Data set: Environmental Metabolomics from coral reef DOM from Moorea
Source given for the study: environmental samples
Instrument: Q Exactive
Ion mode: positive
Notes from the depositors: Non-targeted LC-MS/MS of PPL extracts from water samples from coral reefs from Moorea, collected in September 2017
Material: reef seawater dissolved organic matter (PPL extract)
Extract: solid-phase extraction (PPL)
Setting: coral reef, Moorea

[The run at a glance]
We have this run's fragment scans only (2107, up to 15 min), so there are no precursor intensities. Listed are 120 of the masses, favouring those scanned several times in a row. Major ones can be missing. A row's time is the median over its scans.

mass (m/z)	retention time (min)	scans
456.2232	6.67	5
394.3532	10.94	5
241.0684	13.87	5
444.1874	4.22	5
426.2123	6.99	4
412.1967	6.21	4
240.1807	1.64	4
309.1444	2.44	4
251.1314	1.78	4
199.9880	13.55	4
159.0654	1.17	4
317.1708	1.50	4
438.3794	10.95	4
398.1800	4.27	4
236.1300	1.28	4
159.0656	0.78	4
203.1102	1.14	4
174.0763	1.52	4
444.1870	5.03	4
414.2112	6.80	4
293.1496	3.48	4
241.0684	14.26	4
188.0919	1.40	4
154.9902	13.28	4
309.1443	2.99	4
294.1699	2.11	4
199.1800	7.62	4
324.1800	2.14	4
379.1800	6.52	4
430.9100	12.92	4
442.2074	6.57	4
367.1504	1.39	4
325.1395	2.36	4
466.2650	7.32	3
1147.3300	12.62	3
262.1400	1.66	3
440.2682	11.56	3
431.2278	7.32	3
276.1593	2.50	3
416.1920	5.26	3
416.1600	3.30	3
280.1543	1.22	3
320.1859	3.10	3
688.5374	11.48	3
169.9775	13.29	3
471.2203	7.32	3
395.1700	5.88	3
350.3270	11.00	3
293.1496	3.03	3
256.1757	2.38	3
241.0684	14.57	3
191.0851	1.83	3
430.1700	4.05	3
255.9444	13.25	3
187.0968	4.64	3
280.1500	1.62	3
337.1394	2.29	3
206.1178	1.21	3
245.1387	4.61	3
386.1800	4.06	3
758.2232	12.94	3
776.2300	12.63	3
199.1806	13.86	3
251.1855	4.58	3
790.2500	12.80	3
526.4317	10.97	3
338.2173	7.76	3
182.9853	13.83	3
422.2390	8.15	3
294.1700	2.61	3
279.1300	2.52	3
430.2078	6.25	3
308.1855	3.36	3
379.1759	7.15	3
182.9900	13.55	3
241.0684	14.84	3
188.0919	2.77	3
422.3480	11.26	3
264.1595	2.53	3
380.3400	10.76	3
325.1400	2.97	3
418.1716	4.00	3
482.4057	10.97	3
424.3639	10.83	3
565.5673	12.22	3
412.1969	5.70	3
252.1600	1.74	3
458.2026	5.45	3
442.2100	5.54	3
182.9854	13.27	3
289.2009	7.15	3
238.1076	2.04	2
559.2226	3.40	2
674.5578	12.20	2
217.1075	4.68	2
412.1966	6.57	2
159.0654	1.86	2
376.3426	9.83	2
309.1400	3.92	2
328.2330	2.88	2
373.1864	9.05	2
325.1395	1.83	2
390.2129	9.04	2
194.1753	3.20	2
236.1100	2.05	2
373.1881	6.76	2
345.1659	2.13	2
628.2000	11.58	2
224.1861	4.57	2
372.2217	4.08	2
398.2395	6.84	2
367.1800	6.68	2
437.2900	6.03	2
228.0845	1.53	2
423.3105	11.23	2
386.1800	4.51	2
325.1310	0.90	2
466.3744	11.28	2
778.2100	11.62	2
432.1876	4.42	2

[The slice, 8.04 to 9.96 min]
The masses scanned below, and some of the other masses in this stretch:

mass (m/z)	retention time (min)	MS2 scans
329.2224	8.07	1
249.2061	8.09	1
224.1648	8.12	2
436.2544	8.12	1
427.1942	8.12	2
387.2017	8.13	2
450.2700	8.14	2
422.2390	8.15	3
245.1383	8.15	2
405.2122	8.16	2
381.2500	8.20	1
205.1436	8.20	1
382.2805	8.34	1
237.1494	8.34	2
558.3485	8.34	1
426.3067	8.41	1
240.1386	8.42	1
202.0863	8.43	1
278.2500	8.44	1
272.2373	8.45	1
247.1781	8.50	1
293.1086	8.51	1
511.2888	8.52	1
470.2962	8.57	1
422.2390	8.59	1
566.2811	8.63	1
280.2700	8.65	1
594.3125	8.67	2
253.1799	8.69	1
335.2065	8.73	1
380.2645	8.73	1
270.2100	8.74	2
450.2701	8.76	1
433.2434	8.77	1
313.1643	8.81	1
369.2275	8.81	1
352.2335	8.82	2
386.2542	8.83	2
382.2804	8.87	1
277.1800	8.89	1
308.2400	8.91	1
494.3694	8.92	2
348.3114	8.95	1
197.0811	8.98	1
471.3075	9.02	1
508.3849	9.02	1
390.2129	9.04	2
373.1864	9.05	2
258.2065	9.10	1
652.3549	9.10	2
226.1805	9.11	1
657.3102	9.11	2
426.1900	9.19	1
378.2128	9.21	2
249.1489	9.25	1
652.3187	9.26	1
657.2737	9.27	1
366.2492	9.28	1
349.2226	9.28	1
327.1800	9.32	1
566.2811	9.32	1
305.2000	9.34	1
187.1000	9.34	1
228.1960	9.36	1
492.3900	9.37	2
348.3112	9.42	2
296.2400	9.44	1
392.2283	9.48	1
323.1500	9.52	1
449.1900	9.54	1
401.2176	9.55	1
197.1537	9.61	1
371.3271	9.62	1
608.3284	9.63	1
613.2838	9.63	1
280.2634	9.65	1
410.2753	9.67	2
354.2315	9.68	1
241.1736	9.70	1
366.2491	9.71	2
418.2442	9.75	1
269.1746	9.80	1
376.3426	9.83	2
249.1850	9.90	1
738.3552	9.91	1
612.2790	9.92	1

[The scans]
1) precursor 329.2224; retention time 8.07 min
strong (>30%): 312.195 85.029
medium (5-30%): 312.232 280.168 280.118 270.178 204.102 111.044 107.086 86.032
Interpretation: Ion formula probably C20H29N2O2+. Confidence 0.81.
Peak assignments: m/z 312.195 C20H26NO2+ loss of NH3; m/z 204.102 C12H14NO2+; m/z 111.044 C6H7O2+; m/z 107.086 C8H11+; m/z 85.029 C4H5O2+

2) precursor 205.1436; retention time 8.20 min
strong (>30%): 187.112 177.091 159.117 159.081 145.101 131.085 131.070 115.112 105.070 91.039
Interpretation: Ion C10H21O4+, likely [M+H]+ of C10H20O4; structure open.

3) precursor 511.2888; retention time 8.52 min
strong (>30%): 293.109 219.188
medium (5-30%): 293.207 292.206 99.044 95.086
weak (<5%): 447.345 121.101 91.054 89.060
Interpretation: Ion formula probably C26H40N4NaO5+. This spectrum alone may not be enough to confirm it.

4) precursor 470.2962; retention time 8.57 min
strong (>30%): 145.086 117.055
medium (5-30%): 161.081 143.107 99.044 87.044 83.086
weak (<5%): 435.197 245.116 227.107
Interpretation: Ion C21H44NO10+, likely [M+NH4]+ of C21H40O10; structure open. Confidence 0.97. Class: Carboxylic acids and derivatives.
Peak assignments: m/z 227.107 C15H15O2+; m/z 161.081 C7H13O4+; m/z 145.086 C7H13O3+; m/z 143.107 C8H15O2+; m/z 117.055 C5H9O3+; m/z 99.044 C5H7O2+; m/z 87.044 C4H7O2+; m/z 83.086 C6H11+

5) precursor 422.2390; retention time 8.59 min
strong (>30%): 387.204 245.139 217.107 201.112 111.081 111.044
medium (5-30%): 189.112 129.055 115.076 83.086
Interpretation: Ion C19H36NO9+, likely [M+NH4]+ of C19H32O9; structure open. Confidence 0.98.
Peak assignments: m/z 245.139 C12H21O5+; m/z 217.107 C10H17O5+; m/z 201.112 C10H17O4+; m/z 189.112 C9H17O4+; m/z 129.055 C6H9O3+; m/z 115.076 C6H11O2+; m/z 111.081 C7H11O+; m/z 111.044 C6H7O2+; m/z 83.086 C6H11+

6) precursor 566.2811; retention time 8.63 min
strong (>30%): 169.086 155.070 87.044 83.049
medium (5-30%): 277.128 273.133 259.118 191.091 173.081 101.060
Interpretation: Ion C25H44NO13+, likely [M+NH4]+ of C25H40O13; structure open. Confidence 1.00. Class: Carboxylic acids and derivatives.
Peak assignments: m/z 277.128 C12H21O7+; m/z 273.133 C13H21O6+; m/z 259.118 C12H19O6+; m/z 191.091 C8H15O5+; m/z 173.081 C8H13O4+; m/z 169.086 C9H13O3+; m/z 155.070 C8H11O3+; m/z 101.060 C5H9O2+; m/z 87.044 C4H7O2+; m/z 83.049 C5H7O+

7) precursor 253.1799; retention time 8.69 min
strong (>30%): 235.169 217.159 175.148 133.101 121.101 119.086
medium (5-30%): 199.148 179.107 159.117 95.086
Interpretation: Ion formula C15H25O3+; adduct and structure open. Confidence 1.00.
Peak assignments: m/z 235.169 C15H23O2+ loss of H2O; m/z 217.159 C15H21O+ loss of 2 H2O; m/z 199.148 C15H19+ loss of 3 H2O; m/z 179.107 C11H15O2+ loss of C4H10O; m/z 175.148 C13H19+ loss of C2H6O3; m/z 159.117 C12H15+; m/z 133.101 C10H13+; m/z 121.101 C9H13+; m/z 119.086 C9H11+; m/z 95.086 C7H11+

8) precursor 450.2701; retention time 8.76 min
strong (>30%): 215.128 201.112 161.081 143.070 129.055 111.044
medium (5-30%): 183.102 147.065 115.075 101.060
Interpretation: Ion C21H40NO9+, likely [M+NH4]+ of C21H36O9; structure open. Confidence 0.98.
Peak assignments: m/z 215.128 C11H19O4+; m/z 201.112 C10H17O4+; m/z 183.102 C10H15O3+; m/z 161.081 C7H13O4+; m/z 147.065 C6H11O4+; m/z 143.070 C7H11O3+; m/z 129.055 C6H9O3+; m/z 115.075 C6H11O2+; m/z 111.044 C6H7O2+; m/z 101.060 C5H9O2+

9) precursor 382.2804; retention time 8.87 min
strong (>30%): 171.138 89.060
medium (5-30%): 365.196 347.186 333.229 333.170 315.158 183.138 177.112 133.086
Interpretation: Ion C18H40NO7+, likely [M+NH4]+ of C18H36O7; structure open. Confidence 0.98.
Peak assignments: m/z 333.229 C17H33O6+; m/z 183.138 C11H19O2+; m/z 177.112 C8H17O4+; m/z 171.138 C10H19O2+; m/z 133.086 C6H13O3+; m/z 89.060 C4H9O2+

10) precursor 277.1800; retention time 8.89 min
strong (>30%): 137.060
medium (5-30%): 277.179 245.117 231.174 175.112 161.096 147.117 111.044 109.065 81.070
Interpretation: Ion formula C17H25O3+; adduct and structure open. Confidence 1.00.
Peak assignments: m/z 277.179 C17H25O3+ (precursor); m/z 231.174 C16H23O+ loss of CH2O2; m/z 175.112 C12H15O+; m/z 161.096 C11H13O+; m/z 147.117 C11H15+; m/z 137.060 C8H9O2+; m/z 111.044 C6H7O2+; m/z 109.065 C7H9O+; m/z 81.070 C6H9+

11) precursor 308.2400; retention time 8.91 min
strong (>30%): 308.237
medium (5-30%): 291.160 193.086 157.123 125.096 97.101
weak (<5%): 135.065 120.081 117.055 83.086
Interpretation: Low-mass fragments fit 120.081 C8H10N+, 97.101 C7H13+, 83.086 C6H11+. Possible markers: 120.081 (phenylalanine immonium).

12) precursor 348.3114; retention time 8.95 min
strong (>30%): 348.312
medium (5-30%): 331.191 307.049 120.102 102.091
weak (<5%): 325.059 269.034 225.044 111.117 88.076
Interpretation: Ion C19H42NO4+, likely [M]+ of C19H42NO4; structure open. Confidence 0.91.
Peak assignments: m/z 348.312 C19H42NO4+ (precursor); m/z 120.102 C5H14NO2+; m/z 111.117 C8H15+; m/z 102.091 C5H12NO+; m/z 88.076 C4H10NO+

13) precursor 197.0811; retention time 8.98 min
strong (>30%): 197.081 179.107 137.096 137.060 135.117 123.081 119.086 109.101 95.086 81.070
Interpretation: Ion formula C10H13O4+; adduct and structure open. Confidence 1.00.
Peak assignments: m/z 197.081 C10H13O4+ (precursor); m/z 137.060 C8H9O2+ loss of C2H4O2; m/z 123.081 C8H11O+ loss of C2H2O3; m/z 119.086 C9H11+ loss of CH2O4; m/z 109.101 C8H13+ loss of C2O4; m/z 95.086 C7H11+; m/z 81.070 C6H9+

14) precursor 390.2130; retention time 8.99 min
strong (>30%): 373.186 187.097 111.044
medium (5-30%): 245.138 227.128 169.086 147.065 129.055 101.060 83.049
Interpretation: Ion formula C18H32NO8+; adduct and structure open. Confidence 1.00. Class: Carboxylic acids and derivatives.
Peak assignments: m/z 373.186 C18H29O8+ loss of NH3; m/z 245.138 C12H21O5+; m/z 227.128 C12H19O4+; m/z 187.097 C9H15O4+; m/z 169.086 C9H13O3+; m/z 147.065 C6H11O4+; m/z 129.055 C6H9O3+; m/z 111.044 C6H7O2+; m/z 101.060 C5H9O2+; m/z 83.049 C5H7O+

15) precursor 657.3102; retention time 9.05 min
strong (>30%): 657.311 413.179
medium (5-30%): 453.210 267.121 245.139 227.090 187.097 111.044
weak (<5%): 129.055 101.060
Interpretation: Ion C30H50NaO14+, likely [M+Na]+ of C30H50O14; structure open. Confidence 0.96. Class: Carboxylic acids and derivatives.
Peak assignments: m/z 657.311 C30H50NaO14+ (precursor); m/z 453.210 C21H34NaO9+; m/z 413.179 C18H30NaO9+; m/z 267.121 C12H20NaO5+; m/z 245.139 C12H21O5+; m/z 227.090 C9H16NaO5+; m/z 187.097 C9H15O4+; m/z 129.055 C6H9O3+; m/z 111.044 C6H7O2+; m/z 101.060 C5H9O2+

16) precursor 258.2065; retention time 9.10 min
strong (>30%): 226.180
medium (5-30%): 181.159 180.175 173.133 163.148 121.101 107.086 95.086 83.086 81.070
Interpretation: Ion C14H28NO3+, likely [M+H]+ of C14H27NO3; structure open. Confidence 0.99. Class: Fatty Acyls.
Peak assignments: m/z 226.180 C13H24NO2+ loss of CH4O; m/z 181.159 C12H21O+ loss of C2H7NO2; m/z 180.175 C12H22N+ loss of C2H6O3; m/z 173.133 C13H17+; m/z 163.148 C12H19+; m/z 121.101 C9H13+; m/z 107.086 C8H11+; m/z 95.086 C7H11+; m/z 83.086 C6H11+; m/z 81.070 C6H9+
Candidates for C14H27NO3 [M+H]+, with the chance of each: 0.09 COC(=O)CCCCCCCCCCCC(N)=O (in silico); 0.03 14-amino-14-oxotetradecanoic acid, NC(=O)CCCCCCCCCCCCC(=O)O (in silico); 0.88 none of these

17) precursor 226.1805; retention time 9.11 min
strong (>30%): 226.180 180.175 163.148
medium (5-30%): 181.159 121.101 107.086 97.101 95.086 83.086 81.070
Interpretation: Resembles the [M+H-H2O]+ spectrum of Brassylic acid (O=C(O)CCCCCCCCCCCC(=O)O, m/z 227.1642); the precursor differs by +HN -O. Ion formula C13H24NO2+. Likely change: O replaced by NH (such as acid to amide). The scaffold is a hypothesis.
Peak assignments: m/z 226.180 C13H24NO2+ (precursor); m/z 181.159 C12H21O+ loss of CH3NO; m/z 180.175 C12H22N+ loss of CH2O2; m/z 163.148 C12H19+ loss of CH5NO2; m/z 121.101 C9H13+; m/z 107.086 C8H11+; m/z 97.101 C7H13+; m/z 95.086 C7H11+; m/z 83.086 C6H11+; m/z 81.070 C6H9+

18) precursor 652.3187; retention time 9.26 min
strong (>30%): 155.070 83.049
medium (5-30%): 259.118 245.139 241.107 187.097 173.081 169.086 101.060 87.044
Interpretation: Ion C29H50NO15+, likely [M+NH4]+ of C29H46O15; structure open. Confidence 0.99. Class: Carboxylic acids and derivatives.
Peak assignments: m/z 259.118 C12H19O6+; m/z 245.139 C12H21O5+; m/z 241.107 C12H17O5+; m/z 187.097 C9H15O4+; m/z 173.081 C8H13O4+; m/z 169.086 C9H13O3+; m/z 155.070 C8H11O3+; m/z 101.060 C5H9O2+; m/z 87.044 C4H7O2+; m/z 83.049 C5H7O+

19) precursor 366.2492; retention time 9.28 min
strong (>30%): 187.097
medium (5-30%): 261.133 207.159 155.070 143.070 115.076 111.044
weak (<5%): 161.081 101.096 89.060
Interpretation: Ion C17H36NO7+, likely [M+NH4]+ of C17H32O7; structure open. Confidence 0.99.
Peak assignments: m/z 207.159 C10H23O4+; m/z 187.097 C9H15O4+; m/z 155.070 C8H11O3+; m/z 143.070 C7H11O3+; m/z 115.076 C6H11O2+; m/z 111.044 C6H7O2+; m/z 89.060 C4H9O2+
Candidates for C17H32O7 [M+NH4]+, with the chance of each: 0.15 CCCCOCCOCCOCCOC(=O)CCCCC(=O)OC (in silico); 0.85 none of these

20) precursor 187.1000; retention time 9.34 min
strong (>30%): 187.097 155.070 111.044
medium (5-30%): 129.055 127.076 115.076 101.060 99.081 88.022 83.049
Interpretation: Unknown.

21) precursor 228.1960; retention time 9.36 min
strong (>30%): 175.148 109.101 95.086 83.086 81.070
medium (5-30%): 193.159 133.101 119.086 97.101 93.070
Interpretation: Ion formula C13H26NO2+; adduct and structure open. Confidence 1.00. Class: Fatty Acyls.
Peak assignments: m/z 193.159 C13H21O+ loss of H2O + NH3; m/z 175.148 C13H19+ loss of 2 H2O + NH3; m/z 133.101 C10H13+; m/z 119.086 C9H11+; m/z 109.101 C8H13+; m/z 97.101 C7H13+; m/z 95.086 C7H11+; m/z 93.070 C7H9+; m/z 83.086 C6H11+; m/z 81.070 C6H9+

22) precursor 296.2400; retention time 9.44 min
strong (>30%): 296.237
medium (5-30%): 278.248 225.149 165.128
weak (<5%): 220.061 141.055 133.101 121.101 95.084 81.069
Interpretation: Low-mass fragments fit 121.101 C9H13+.

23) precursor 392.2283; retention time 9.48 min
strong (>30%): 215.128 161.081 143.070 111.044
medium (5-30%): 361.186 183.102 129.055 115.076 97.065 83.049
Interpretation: Ion C18H34NO8+, likely [M+NH4]+ of C18H30O8; structure open. Confidence 1.00.
Peak assignments: m/z 361.186 C17H29O8+ loss of CH5N; m/z 215.128 C11H19O4+; m/z 183.102 C10H15O3+; m/z 161.081 C7H13O4+; m/z 143.070 C7H11O3+; m/z 129.055 C6H9O3+; m/z 115.076 C6H11O2+; m/z 111.044 C6H7O2+; m/z 97.065 C6H9O+; m/z 83.049 C5H7O+
Candidates for C18H30O8 [M+NH4]+, with the chance of each: 0.27 COC(=O)CCCCC(=O)OCCCCOC(=O)CCCCC(=O)OC; 0.73 none of these

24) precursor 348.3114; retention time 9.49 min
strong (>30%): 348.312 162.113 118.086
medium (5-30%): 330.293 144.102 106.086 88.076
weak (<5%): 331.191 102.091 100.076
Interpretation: Ion C19H42NO4+, likely [M+H]+ of C19H41NO4; structure open. Confidence 0.98. Class: Organooxygen compounds.
Peak assignments: m/z 348.312 C19H42NO4+ (precursor); m/z 162.113 C7H16NO3+; m/z 144.102 C7H14NO2+; m/z 118.086 C5H12NO2+; m/z 106.086 C4H12NO2+; m/z 88.076 C4H10NO+
Candidates for C19H41NO4 [M+H]+, with the chance of each: 0.47 1-[bis(2-hydroxyethyl)amino]-3-dodecoxypropan-2-ol, CCCCCCCCCCCCOCC(O)CN(CCO)CCO; 0.53 none of these

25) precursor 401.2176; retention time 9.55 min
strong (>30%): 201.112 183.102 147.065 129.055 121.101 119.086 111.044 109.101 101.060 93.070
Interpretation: Ion formula C20H33O8+; adduct and structure open. Confidence 0.99.
Peak assignments: m/z 201.112 C10H17O4+; m/z 183.102 C10H15O3+; m/z 147.065 C6H11O4+; m/z 129.055 C6H9O3+; m/z 121.101 C9H13+; m/z 119.086 C9H11+; m/z 111.044 C6H7O2+; m/z 109.101 C8H13+; m/z 101.060 C5H9O2+; m/z 93.070 C7H9+

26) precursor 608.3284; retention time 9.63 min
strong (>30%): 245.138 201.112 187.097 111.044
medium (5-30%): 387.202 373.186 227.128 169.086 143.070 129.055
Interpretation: Ion C28H50NO13+, likely [M+NH4]+ of C28H46O13; structure open. Confidence 0.99.
Peak assignments: m/z 387.202 C19H31O8+; m/z 373.186 C18H29O8+; m/z 245.138 C12H21O5+; m/z 227.128 C12H19O4+; m/z 201.112 C10H17O4+; m/z 187.097 C9H15O4+; m/z 169.086 C9H13O3+; m/z 143.070 C7H11O3+; m/z 129.055 C6H9O3+; m/z 111.044 C6H7O2+

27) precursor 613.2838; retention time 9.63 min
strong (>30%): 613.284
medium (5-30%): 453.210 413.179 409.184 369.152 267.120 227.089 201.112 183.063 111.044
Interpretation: Comes out with scan 26, and the two masses fit one molecule, C28H46O13, as [M+NH4]+ there and [M+Na]+ here. That would make the ion C28H46NaO13+.
Peak assignments: m/z 613.284 C28H46NaO13+ (precursor); m/z 453.210 C21H34NaO9+; m/z 413.179 C18H30NaO9+; m/z 409.184 C19H30NaO8+; m/z 369.152 C16H26NaO8+; m/z 267.120 C12H20NaO5+; m/z 227.089 C9H16NaO5+; m/z 201.112 C10H17O4+; m/z 183.063 C7H12NaO4+; m/z 111.044 C6H7O2+

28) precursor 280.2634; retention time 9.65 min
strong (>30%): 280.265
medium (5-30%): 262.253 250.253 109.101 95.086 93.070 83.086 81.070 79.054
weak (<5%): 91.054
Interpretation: Ion formula C18H34NO+; adduct and structure open. Confidence 0.98.
Peak assignments: m/z 280.265 C18H34NO+ (precursor); m/z 262.253 C18H32N+ loss of H2O; m/z 250.253 C17H32N+ loss of CH2O; m/z 109.101 C8H13+; m/z 95.086 C7H11+; m/z 93.070 C7H9+; m/z 91.054 C7H7+; m/z 83.086 C6H11+; m/z 81.070 C6H9+; m/z 79.054 C6H7+

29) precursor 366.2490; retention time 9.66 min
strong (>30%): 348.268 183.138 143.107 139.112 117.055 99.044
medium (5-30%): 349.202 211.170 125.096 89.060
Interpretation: Ion formula C17H36NO7+; adduct and structure open. This ion alone may not settle the call. Confidence 0.94.
Peak assignments: m/z 183.138 C11H19O2+; m/z 143.107 C8H15O2+; m/z 139.112 C9H15O+; m/z 125.096 C8H13O+; m/z 117.055 C5H9O3+; m/z 99.044 C5H7O2+; m/z 89.060 C4H9O2+

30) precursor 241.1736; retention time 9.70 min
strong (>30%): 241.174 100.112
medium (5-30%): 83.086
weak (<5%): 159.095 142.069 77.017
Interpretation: Level 2: N,N'-Dicyclohexylthiourea | C13H24N2S | [M+H]+ | S=C(NC1CCCCC1)NC1CCCCC1.
Peak assignments: m/z 241.174 C13H25N2S+ (precursor); m/z 159.095 C7H15N2S+ from *NC(=S)NC1CCCCC1; m/z 142.069 C7H12NS+ from *C(=S)NC1CCCCC1; m/z 100.112 C6H14N+ from *NC1CCCCC1; m/z 83.086 C6H11+ from *C1CCCCC1

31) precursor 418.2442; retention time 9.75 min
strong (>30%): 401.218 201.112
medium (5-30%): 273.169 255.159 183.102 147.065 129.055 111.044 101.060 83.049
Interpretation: Ion formula C20H36NO8+; adduct and structure open. Confidence 1.00.
Peak assignments: m/z 401.218 C20H33O8+ loss of NH3; m/z 273.169 C14H25O5+; m/z 255.159 C14H23O4+; m/z 201.112 C10H17O4+; m/z 183.102 C10H15O3+; m/z 147.065 C6H11O4+; m/z 129.055 C6H9O3+; m/z 111.044 C6H7O2+; m/z 101.060 C5H9O2+; m/z 83.049 C5H7O+

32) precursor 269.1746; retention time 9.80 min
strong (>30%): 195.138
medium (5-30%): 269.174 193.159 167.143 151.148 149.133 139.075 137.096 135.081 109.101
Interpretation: Ion formula C15H25O4+; adduct and structure open. Confidence 1.00.
Peak assignments: m/z 269.174 C15H25O4+ (precursor); m/z 195.138 C12H19O2+ loss of C3H6O2; m/z 193.159 C13H21O+ loss of C2H4O3; m/z 167.143 C11H19O+; m/z 151.148 C11H19+; m/z 149.133 C11H17+; m/z 139.075 C8H11O2+; m/z 137.096 C9H13O+; m/z 135.081 C9H11O+; m/z 109.101 C8H13+

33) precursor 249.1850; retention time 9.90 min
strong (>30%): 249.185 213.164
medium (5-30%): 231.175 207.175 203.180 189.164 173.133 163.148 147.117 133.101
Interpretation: Ion formula C16H25O2+; adduct and structure open. Confidence 1.00.
Peak assignments: m/z 249.185 C16H25O2+ (precursor); m/z 231.175 C16H23O+ loss of H2O; m/z 213.164 C16H21+ loss of 2 H2O; m/z 207.175 C14H23O+ loss of C2H2O; m/z 203.180 C15H23+ loss of CH2O2; m/z 189.164 C14H21+ loss of C2H4O2; m/z 173.133 C13H17+ loss of C3H8O2; m/z 163.148 C12H19+ loss of C4H6O2; m/z 147.117 C11H15+; m/z 133.101 C10H13+

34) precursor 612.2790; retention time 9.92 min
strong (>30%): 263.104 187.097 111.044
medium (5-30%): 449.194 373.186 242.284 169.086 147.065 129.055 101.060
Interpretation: Low-mass fragments fit 169.086 C9H13O3+, 129.055 C6H9O3+, 111.044 C6H7O2+, 101.060 C5H9O2+. Formula candidates: C26H47NO13P+ 0.33; C31H43NNaO10+ 0.10.

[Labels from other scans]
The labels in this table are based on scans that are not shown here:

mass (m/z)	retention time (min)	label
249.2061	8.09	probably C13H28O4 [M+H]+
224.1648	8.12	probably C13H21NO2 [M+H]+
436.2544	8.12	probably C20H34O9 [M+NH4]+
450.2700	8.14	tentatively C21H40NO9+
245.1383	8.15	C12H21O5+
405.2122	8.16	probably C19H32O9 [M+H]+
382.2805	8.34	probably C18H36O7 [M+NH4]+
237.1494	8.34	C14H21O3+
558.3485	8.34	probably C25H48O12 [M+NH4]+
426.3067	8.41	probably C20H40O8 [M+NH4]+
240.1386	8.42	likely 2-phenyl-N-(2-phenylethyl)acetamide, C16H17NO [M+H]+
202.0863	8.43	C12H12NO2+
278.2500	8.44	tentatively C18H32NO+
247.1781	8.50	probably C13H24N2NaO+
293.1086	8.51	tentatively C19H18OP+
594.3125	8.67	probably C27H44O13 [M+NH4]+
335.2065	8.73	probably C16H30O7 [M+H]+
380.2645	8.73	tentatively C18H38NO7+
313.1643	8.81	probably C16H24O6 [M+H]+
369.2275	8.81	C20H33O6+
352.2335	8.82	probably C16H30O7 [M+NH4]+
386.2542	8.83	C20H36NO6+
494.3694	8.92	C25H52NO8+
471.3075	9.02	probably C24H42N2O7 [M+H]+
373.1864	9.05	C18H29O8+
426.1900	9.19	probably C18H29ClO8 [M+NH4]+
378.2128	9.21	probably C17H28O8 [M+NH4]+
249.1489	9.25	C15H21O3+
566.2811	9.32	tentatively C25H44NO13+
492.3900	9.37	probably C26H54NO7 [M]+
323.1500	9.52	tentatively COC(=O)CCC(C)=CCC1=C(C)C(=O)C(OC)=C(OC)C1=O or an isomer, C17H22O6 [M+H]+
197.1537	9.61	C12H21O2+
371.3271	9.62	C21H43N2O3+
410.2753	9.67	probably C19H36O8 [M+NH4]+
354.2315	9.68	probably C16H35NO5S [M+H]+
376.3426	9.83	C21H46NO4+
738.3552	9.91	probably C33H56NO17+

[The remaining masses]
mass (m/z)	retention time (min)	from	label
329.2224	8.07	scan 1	tentatively C20H29N2O2+
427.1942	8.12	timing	probably [M+Na]+ of the molecule that gives 405.2122 (C19H32O9)
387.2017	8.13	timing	probably [M+H-H2O]+ of the molecule that gives 405.2122 (C19H32O9)
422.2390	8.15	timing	probably [M+NH4]+ of the molecule that gives 405.2122 (C19H32O9)
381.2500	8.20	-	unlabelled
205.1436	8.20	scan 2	probably C10H20O4 [M+H]+
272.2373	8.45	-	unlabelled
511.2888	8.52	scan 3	tentatively C26H40N4NaO5+
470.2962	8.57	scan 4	probably C21H40O10 [M+NH4]+
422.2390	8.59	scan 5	probably C19H32O9 [M+NH4]+
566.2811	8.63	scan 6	probably C25H40O13 [M+NH4]+
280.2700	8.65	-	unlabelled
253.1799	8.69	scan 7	C15H25O3+
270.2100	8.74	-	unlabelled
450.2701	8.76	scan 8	probably C21H36O9 [M+NH4]+
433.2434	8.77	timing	probably [M+H]+ of the molecule that gives 450.2701 (C21H36O9)
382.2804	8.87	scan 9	probably C18H36O7 [M+NH4]+
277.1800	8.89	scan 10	C17H25O3+
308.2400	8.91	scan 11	unlabelled
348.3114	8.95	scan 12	probably C19H42NO4 [M]+
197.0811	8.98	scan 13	C10H13O4+
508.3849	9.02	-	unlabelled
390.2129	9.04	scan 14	C18H32NO8+
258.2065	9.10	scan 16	probably C14H27NO3 [M+H]+
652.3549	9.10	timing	probably [M+NH4]+ of the molecule that gives 657.3102 (C30H50O14)
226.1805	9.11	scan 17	C13H24NO2+
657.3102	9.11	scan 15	probably C30H50O14 [M+Na]+
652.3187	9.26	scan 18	probably C29H46O15 [M+NH4]+
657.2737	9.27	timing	probably [M+Na]+ of the molecule that gives 652.3187 (C29H46O15)
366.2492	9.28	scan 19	probably C17H32O7 [M+NH4]+
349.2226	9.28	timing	probably [M+H]+ of the molecule that gives 366.2492 (C17H32O7)
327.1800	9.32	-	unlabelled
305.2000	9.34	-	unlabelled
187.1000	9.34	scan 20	unlabelled
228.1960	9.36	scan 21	C13H26NO2+
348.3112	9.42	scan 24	probably C19H41NO4 [M+H]+
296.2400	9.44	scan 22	unlabelled
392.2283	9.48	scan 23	probably C18H30O8 [M+NH4]+
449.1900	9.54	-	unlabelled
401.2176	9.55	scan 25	C20H33O8+
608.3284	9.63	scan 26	probably C28H46O13 [M+NH4]+
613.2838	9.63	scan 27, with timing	probably [M+Na]+ of the molecule that gives 608.3284 (C28H46O13)
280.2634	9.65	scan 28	C18H34NO+
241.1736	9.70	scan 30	putatively N,N'-Dicyclohexylthiourea, C13H24N2S [M+H]+, usually a lab contaminant
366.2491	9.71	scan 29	probably C17H36NO7+
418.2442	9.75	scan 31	C20H36NO8+
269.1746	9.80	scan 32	C15H25O4+
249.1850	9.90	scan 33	C16H25O2+
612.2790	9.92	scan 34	unlabelled

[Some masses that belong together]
- At 8.16 min, 4 masses probably come from one molecule, C19H32O9: 405.2122 [M+H]+, 427.1942 [M+Na]+, 422.2390 [M+NH4]+ and 387.2017 [M+H-H2O]+.
- At 8.76 min, 2 masses probably come from one molecule, C21H36O9: 450.2701 [M+NH4]+ and 433.2434 [M+H]+.
- At 9.11 min, 2 masses probably come from one molecule, C30H50O14: 657.3102 [M+Na]+ and 652.3549 [M+NH4]+.
- At 9.26 min, 2 masses probably come from one molecule, C29H46O15: 652.3187 [M+NH4]+ and 657.2737 [M+Na]+.
- At 9.28 min, 2 masses probably come from one molecule, C17H32O7: 366.2492 [M+NH4]+ and 349.2226 [M+H]+.
- At 9.63 min, 2 masses probably come from one molecule, C28H46O13: 608.3284 [M+NH4]+ and 613.2838 [M+Na]+.